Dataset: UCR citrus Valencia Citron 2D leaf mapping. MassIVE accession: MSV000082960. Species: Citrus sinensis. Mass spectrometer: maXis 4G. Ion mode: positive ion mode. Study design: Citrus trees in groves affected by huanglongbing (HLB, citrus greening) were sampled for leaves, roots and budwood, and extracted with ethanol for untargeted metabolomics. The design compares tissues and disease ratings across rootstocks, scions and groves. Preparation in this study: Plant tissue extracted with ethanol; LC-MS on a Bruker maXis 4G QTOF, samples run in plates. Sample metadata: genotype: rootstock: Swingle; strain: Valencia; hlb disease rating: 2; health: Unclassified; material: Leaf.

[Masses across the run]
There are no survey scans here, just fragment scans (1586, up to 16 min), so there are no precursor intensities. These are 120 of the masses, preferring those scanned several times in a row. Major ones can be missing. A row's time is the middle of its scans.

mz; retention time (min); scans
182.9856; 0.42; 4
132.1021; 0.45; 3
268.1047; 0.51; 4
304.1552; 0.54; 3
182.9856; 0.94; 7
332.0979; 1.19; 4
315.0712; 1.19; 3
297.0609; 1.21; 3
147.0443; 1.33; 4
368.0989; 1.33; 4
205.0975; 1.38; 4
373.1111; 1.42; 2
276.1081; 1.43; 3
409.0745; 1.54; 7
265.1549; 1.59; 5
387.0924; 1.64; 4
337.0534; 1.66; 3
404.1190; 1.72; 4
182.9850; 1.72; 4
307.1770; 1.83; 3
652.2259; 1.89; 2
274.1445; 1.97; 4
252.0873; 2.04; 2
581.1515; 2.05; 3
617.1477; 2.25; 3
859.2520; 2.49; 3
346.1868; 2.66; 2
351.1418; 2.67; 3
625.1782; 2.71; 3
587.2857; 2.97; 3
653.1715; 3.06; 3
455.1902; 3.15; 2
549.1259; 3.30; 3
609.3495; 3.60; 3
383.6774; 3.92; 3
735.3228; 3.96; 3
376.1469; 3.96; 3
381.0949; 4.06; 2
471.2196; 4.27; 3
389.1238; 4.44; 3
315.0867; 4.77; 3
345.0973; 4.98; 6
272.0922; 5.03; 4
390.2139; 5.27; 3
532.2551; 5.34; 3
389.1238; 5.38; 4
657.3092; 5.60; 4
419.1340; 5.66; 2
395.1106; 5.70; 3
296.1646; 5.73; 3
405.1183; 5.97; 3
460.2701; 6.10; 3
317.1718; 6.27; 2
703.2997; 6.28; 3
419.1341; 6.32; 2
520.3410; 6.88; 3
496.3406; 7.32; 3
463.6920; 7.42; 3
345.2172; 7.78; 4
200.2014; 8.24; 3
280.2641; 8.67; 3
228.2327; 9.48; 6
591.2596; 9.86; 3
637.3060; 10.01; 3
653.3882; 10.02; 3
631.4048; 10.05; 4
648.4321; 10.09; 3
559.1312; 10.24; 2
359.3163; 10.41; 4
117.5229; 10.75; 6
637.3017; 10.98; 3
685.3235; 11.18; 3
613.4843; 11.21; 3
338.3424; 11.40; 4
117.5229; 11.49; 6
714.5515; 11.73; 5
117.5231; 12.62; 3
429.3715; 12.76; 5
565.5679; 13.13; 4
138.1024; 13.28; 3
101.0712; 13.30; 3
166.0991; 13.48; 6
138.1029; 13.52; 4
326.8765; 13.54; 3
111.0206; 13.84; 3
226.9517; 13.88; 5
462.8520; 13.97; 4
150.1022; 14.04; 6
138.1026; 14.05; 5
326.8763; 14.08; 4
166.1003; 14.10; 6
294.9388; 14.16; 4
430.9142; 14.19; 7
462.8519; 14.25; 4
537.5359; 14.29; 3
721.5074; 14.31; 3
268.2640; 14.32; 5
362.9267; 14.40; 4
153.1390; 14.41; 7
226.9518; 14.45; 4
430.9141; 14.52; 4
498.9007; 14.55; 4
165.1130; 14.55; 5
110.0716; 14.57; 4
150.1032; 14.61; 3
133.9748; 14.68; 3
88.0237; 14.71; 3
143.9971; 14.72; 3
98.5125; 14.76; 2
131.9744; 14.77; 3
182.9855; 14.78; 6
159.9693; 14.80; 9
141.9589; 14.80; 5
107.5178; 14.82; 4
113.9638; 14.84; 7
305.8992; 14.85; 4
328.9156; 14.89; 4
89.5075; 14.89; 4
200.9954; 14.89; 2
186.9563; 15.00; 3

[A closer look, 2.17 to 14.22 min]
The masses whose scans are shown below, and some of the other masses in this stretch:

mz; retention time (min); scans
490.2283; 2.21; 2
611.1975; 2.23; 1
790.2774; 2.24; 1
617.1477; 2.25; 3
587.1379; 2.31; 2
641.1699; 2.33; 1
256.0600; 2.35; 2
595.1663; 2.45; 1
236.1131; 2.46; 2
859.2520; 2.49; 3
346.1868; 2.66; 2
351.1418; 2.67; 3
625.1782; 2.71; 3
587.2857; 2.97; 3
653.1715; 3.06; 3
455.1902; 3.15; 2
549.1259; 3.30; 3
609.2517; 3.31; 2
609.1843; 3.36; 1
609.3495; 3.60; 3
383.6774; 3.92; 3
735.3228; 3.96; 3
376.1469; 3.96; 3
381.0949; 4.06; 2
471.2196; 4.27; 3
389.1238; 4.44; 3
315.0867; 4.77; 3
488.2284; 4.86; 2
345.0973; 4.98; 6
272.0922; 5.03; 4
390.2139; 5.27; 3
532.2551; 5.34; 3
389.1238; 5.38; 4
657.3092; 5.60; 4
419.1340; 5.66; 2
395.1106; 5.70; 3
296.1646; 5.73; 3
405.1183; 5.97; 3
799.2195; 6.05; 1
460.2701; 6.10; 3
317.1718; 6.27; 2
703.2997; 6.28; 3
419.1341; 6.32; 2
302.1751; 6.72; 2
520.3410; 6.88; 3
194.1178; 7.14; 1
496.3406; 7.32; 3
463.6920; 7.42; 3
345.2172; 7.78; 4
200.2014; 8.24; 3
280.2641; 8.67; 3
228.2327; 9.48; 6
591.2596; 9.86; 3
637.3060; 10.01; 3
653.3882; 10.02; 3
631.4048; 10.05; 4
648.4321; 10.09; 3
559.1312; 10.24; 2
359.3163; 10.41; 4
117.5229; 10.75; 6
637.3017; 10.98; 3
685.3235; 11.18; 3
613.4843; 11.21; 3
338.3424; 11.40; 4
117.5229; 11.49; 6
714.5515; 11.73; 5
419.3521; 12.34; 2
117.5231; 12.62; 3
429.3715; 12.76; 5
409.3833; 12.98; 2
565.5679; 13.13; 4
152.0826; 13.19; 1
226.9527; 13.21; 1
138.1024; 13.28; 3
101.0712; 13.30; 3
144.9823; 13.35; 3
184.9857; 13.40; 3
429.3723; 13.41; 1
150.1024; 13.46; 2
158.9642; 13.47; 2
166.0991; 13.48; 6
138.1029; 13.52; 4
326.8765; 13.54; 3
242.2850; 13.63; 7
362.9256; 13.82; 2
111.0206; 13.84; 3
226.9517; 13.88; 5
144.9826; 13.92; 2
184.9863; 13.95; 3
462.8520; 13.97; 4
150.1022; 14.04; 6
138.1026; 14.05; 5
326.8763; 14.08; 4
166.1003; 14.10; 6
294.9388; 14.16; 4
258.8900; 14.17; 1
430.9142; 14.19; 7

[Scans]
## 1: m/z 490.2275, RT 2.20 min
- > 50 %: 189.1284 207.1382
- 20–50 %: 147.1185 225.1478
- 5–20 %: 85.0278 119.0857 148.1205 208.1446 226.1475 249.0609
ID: Best ion formula, uncertain: C22H36NO11+. A better scan would help confirm this. (p = 0.81).
Peaks: 249.0609 C9H13O8+ | 207.1382 C13H19O2+ | 189.1284 C13H17O+ | 119.0857 C9H11+ | 85.0278 C4H5O2+

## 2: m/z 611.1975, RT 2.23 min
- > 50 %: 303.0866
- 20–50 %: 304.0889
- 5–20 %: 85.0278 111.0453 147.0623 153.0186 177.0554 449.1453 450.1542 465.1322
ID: The ion is C28H35O15+. (p = 1.00). Likely class: Flavonoids.
Peaks: 449.1453 C22H25O10+ (loss of C6H10O5) | 303.0866 C16H15O6+ | 177.0554 C10H9O3+ | 153.0186 C7H5O4+ | 111.0453 C6H7O2+ | 85.0278 C4H5O2+

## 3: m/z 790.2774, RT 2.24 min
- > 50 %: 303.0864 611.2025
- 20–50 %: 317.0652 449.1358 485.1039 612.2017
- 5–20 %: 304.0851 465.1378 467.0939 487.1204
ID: The ion is C34H48NO20+. (p = 0.91).
Peaks: 612.2017 C20H38NO20+ (loss of C14H10) | 611.2025 C21H39O20+ (loss of C13H9N) | 485.1039 C16H23NO16+• | 317.0652 C16H13O7+ | 303.0864 C16H15O6+

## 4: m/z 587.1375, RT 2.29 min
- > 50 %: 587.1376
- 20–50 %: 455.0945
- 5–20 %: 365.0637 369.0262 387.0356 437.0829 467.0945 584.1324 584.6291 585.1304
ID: C26H28NaO14+; most likely C26H28O14 as [M+Na]+. No structure assigned. (p = 0.96).
Peaks: 587.1376 C26H28NaO14+ precursor | 467.0945 C22H20NaO10+ (loss of C4H8O4) | 455.0945 C21H20NaO10+ (loss of C5H8O4) | 387.0356 C18H11O10+ | 365.0637 C18H14NaO7+

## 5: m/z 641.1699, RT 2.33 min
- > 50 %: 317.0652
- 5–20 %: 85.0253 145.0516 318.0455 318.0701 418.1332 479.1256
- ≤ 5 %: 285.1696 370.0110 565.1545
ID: C28H33O17+; most likely C28H32O17 as [M+H]+. No structure assigned. (p = 0.77). Likely class: Flavonoids.
Peaks: 317.0652 C16H13O7+

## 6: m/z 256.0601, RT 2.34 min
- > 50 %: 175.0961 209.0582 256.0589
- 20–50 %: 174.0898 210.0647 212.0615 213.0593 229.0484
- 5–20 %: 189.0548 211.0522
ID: The ion is C9H11ClN5O2+.

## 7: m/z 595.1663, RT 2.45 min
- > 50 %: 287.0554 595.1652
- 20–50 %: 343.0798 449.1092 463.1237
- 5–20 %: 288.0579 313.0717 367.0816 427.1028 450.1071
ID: Formula C27H30O15, ion [M+H]+. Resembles kaempferol-3-O-rutinoside (CC1OC(OCC2OC(Oc3c(-c4ccc(O)cc4)oc4cc(O)cc(O)c4c3=O)C(O)C(O)C2O)C(O)C(O)C1O) but not peak for peak; possibly an isomer. Belongs to Flavonoids.
Peaks: 595.1652 C27H31O15+ precursor | 463.1237 C22H23O11+ (loss of C5H8O4) | 449.1092 C21H21O11+ (loss of C6H10O4) | 287.0554 C15H11O6+

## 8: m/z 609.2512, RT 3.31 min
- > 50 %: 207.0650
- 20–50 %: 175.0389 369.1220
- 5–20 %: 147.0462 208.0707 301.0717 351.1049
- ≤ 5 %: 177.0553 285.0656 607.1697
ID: Ranked ion formulas (unconfirmed): C33H36F3N4O2S+ 0.15. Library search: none.

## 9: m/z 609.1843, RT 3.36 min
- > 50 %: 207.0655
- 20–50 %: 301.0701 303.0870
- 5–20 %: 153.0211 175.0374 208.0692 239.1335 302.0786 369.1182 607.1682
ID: The ion is C28H33O15+. (p = 0.97).
Peaks: 369.1182 C17H21O9+ | 303.0870 C16H15O6+ | 207.0655 C11H11O4+

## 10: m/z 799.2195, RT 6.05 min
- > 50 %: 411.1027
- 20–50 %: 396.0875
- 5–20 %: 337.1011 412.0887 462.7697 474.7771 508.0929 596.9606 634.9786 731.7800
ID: The ion is C40H40NaO16+. A better scan would help confirm this. (p = 0.91).
Peaks: 411.1027 C29H15O3+

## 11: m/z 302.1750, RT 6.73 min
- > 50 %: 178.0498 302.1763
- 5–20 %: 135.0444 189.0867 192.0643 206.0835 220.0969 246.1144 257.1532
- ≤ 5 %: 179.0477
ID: C18H24NO3+; most likely C18H23NO3 as [M+H]+. No structure assigned. (p = 0.96).
Peaks: 302.1763 C18H24NO3+ precursor | 220.0969 C12H14NO3+ (loss of C6H10) | 178.0498 C9H8NO3+ (loss of C9H16) | 135.0444 C8H7O2+ (loss of C10H17NO)

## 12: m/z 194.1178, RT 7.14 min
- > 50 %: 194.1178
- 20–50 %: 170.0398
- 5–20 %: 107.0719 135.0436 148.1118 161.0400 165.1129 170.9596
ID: C11H16NO2+; most likely C11H15NO2 as [M+H]+. No structure assigned.

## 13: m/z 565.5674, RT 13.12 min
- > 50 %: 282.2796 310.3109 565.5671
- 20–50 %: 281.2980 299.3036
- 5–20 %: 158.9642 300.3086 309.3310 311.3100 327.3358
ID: Likely N-[2-(hexadecanoylamino)ethyl]octadecanamide, CCCCCCCCCCCCCCCCCC(=O)NCCNC(=O)CCCCCCCCCCCCCCC or a close isomer (C36H72N2O2, [M+H]+). A better scan would help confirm this. (p = 0.74).
Peaks: 565.5671 C36H73N2O2+ precursor | 310.3109 C20H40NO+ | 282.2796 C18H36NO+

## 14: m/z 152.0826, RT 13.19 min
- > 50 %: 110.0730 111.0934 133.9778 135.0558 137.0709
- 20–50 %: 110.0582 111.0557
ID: Best ion formula, uncertain: C7H10N3O+. A better scan would help confirm this.

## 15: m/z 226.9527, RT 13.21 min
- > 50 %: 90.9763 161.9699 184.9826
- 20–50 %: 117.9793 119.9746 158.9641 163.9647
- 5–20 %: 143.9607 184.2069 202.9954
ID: Reads as salt cluster ion. (p = 0.65)

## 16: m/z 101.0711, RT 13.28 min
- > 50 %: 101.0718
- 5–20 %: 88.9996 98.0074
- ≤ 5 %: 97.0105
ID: Best ion formula, uncertain: C4H9N2O+. A better scan would help confirm this.

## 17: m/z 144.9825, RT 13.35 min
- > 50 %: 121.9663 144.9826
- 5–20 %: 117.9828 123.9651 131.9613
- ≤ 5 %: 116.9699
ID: Reads as inorganic or metal-containing ion. (p = 0.80)

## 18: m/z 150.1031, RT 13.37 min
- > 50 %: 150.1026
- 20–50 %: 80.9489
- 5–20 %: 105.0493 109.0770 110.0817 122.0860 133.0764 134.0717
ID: Best ion formula, uncertain: C8H12N3+. A better scan would help confirm this.

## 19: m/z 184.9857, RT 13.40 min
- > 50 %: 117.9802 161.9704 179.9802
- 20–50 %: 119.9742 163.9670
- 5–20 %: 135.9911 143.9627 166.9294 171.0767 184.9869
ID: Reads as inorganic or metal-containing ion. (p = 0.80)

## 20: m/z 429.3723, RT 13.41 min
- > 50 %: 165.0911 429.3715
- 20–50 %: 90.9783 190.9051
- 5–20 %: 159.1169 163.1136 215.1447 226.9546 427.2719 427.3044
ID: Best ion formula, uncertain: C29H49O2+.

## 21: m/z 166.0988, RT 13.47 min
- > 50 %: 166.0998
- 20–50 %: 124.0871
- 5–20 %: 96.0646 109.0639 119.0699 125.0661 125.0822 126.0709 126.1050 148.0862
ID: Low-mass fragments fit 124.0871 C6H10N3+. No formula scored well. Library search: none.

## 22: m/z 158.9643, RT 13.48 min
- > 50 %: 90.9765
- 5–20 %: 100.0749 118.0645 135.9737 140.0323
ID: Reads as salt cluster ion. (p = 0.65)

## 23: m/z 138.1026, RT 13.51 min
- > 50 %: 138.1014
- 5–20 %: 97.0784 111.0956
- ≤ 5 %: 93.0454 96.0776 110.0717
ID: Neutral losses: C2H4 to 110.0717, C2H7N to 93.0454. Low-mass fragments fit 110.0717 C5H8N3+, 93.0454 C5H5N2+. Often a marker: 110.0717 (histidine immonium); isomers are possible. No formula scored well. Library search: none.

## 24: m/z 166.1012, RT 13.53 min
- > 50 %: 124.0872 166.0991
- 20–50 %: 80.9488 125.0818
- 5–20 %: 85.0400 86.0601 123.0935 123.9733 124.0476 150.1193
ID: No formula scored well. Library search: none.

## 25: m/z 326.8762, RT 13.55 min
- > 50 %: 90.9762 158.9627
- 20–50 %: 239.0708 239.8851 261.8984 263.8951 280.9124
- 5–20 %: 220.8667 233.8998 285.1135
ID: Reads as inorganic or metal-containing ion. (p = 0.65)

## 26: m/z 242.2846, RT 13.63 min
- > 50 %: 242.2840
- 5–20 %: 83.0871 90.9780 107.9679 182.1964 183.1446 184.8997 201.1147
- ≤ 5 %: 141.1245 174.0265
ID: Best ion formula, uncertain: C16H36N+.

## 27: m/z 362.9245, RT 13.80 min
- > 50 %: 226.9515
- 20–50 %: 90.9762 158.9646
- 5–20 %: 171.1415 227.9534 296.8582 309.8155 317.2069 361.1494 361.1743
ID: Reads as salt cluster ion. (p = 0.80)

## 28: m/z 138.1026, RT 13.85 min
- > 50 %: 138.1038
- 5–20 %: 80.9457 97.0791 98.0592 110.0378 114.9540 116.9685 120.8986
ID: The ion is C7H12N3+. A better scan would help confirm this.

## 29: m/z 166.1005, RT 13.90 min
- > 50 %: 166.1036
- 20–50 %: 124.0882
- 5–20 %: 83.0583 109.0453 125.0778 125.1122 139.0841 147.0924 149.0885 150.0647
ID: No formula scored well. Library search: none.

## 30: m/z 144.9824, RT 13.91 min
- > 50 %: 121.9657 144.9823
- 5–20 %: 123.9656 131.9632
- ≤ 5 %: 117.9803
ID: Reads as inorganic or metal-containing ion. (p = 0.80)

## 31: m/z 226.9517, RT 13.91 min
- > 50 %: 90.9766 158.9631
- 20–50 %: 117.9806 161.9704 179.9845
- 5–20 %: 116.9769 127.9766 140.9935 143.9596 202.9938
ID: Reads as salt cluster ion. (p = 0.80)

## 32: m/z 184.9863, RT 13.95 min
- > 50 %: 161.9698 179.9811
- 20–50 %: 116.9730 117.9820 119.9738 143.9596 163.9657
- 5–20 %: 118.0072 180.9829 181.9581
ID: Reads as inorganic or metal-containing ion. (p = 0.80)

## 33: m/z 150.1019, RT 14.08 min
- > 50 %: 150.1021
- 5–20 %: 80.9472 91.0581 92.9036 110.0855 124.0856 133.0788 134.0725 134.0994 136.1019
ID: Best ion formula, uncertain: C8H12N3+. A better scan would help confirm this.

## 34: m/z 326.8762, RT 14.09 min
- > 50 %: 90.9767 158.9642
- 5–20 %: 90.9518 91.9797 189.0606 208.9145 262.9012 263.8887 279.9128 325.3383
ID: Reads as inorganic or metal-containing ion. (p = 0.65)

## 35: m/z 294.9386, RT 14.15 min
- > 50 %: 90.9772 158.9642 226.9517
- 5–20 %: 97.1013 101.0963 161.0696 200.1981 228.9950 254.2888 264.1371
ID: Reads as salt cluster ion. (p = 0.80)

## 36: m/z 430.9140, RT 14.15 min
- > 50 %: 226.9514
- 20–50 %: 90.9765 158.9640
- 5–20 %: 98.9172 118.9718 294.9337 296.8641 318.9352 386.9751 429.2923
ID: Reads as salt cluster ion. (p = 0.65)

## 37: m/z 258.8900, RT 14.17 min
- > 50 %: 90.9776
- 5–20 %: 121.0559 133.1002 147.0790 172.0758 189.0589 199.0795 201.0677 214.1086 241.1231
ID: Likely salt cluster ion: CH5O4Cl2Na3K+. A better scan would help confirm this. (p = 0.94)

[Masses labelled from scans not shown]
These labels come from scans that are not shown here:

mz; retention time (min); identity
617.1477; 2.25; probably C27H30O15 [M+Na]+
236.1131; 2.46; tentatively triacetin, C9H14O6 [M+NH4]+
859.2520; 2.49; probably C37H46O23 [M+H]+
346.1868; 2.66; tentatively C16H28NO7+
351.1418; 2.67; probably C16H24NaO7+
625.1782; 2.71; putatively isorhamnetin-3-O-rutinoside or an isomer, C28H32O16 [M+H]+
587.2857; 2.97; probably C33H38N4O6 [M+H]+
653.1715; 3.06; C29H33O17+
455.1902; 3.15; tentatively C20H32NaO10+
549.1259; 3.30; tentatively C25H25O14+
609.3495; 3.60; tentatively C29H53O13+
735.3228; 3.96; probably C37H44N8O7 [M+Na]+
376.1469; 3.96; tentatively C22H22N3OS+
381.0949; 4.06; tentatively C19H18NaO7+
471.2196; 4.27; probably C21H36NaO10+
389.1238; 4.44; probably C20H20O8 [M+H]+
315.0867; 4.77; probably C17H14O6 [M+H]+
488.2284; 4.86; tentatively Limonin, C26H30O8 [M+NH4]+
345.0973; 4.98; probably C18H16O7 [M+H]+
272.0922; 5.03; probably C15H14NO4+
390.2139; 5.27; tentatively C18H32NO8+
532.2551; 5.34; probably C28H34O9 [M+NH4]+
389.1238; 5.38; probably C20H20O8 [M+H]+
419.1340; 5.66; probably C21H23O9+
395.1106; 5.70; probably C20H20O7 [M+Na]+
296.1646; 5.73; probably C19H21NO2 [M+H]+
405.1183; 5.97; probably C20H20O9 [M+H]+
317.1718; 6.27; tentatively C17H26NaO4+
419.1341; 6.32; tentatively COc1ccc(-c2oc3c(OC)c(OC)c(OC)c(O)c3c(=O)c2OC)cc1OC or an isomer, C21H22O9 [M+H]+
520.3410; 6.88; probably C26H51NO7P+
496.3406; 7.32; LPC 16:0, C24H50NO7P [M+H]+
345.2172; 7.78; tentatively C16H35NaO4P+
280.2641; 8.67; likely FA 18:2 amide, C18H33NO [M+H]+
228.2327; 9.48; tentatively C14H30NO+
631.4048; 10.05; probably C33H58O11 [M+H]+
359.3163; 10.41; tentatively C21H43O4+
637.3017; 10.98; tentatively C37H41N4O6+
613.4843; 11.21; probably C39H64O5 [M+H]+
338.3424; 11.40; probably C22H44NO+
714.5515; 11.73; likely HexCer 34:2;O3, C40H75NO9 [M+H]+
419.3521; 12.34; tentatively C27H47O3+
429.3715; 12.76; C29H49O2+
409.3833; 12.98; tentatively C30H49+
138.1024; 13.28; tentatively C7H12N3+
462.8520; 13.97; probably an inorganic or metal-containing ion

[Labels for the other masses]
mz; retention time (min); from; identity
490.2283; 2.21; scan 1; tentatively C22H36NO11+
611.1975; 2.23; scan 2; C28H35O15+
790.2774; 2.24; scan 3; C34H48NO20+
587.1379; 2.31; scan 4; probably C26H28O14 [M+Na]+
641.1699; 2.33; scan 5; probably C28H32O17 [M+H]+
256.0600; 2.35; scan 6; probably C9H11ClN5O2+
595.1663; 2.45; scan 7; tentatively kaempferol-3-O-rutinoside or an isomer, C27H30O15 [M+H]+
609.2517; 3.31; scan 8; no label
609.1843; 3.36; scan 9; C28H33O15+
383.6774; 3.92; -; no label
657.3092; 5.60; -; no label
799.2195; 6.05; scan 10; probably C40H40NaO16+
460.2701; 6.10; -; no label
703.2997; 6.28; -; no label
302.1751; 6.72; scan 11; probably C18H23NO3 [M+H]+
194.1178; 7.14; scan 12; probably C11H15NO2 [M+H]+
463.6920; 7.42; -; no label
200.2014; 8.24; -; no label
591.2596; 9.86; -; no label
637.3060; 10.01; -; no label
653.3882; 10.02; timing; probably [M+Na]+ of the molecule that gives 631.4048 (C33H58O11)
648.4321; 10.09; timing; probably [M+NH4]+ of the molecule that gives 631.4048 (C33H58O11)
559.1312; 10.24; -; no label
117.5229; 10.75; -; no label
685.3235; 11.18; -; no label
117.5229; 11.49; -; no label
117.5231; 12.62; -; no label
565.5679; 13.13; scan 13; likely N-[2-(hexadecanoylamino)ethyl]octadecanamide or an isomer, C36H72N2O2 [M+H]+, usually a lab contaminant
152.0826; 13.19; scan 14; tentatively C7H10N3O+
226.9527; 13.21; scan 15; probably a salt cluster ion
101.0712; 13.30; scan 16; tentatively C4H9N2O+
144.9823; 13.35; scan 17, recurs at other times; probably an inorganic or metal-containing ion (perhaps background, or a peak's tail)
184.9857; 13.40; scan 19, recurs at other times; probably an inorganic or metal-containing ion (perhaps background, or a peak's tail)
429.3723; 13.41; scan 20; tentatively C29H49O2+
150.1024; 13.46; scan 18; tentatively C8H12N3+
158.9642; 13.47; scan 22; probably a salt cluster ion
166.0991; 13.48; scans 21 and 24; no label
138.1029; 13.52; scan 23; no label
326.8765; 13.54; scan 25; probably an inorganic or metal-containing ion
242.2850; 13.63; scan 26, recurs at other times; tentatively C16H36N+ (perhaps background, or a peak's tail)
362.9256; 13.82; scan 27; probably a salt cluster ion
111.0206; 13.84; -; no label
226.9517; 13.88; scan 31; probably a salt cluster ion
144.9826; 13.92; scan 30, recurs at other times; probably an inorganic or metal-containing ion (perhaps background, or a peak's tail)
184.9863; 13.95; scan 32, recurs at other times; probably an inorganic or metal-containing ion (perhaps background, or a peak's tail)
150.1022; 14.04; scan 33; tentatively C8H12N3+
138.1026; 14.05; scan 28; probably C7H12N3+
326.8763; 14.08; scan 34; probably an inorganic or metal-containing ion
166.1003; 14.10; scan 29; no label
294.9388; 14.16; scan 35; probably a salt cluster ion
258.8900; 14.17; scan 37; probably a salt cluster ion
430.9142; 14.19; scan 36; probably a salt cluster ion

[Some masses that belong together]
- At 10.05 min, 3 masses probably come from one molecule, C33H58O11: 631.4048 [M+H]+, 653.3882 [M+Na]+ and 648.4321 [M+NH4]+.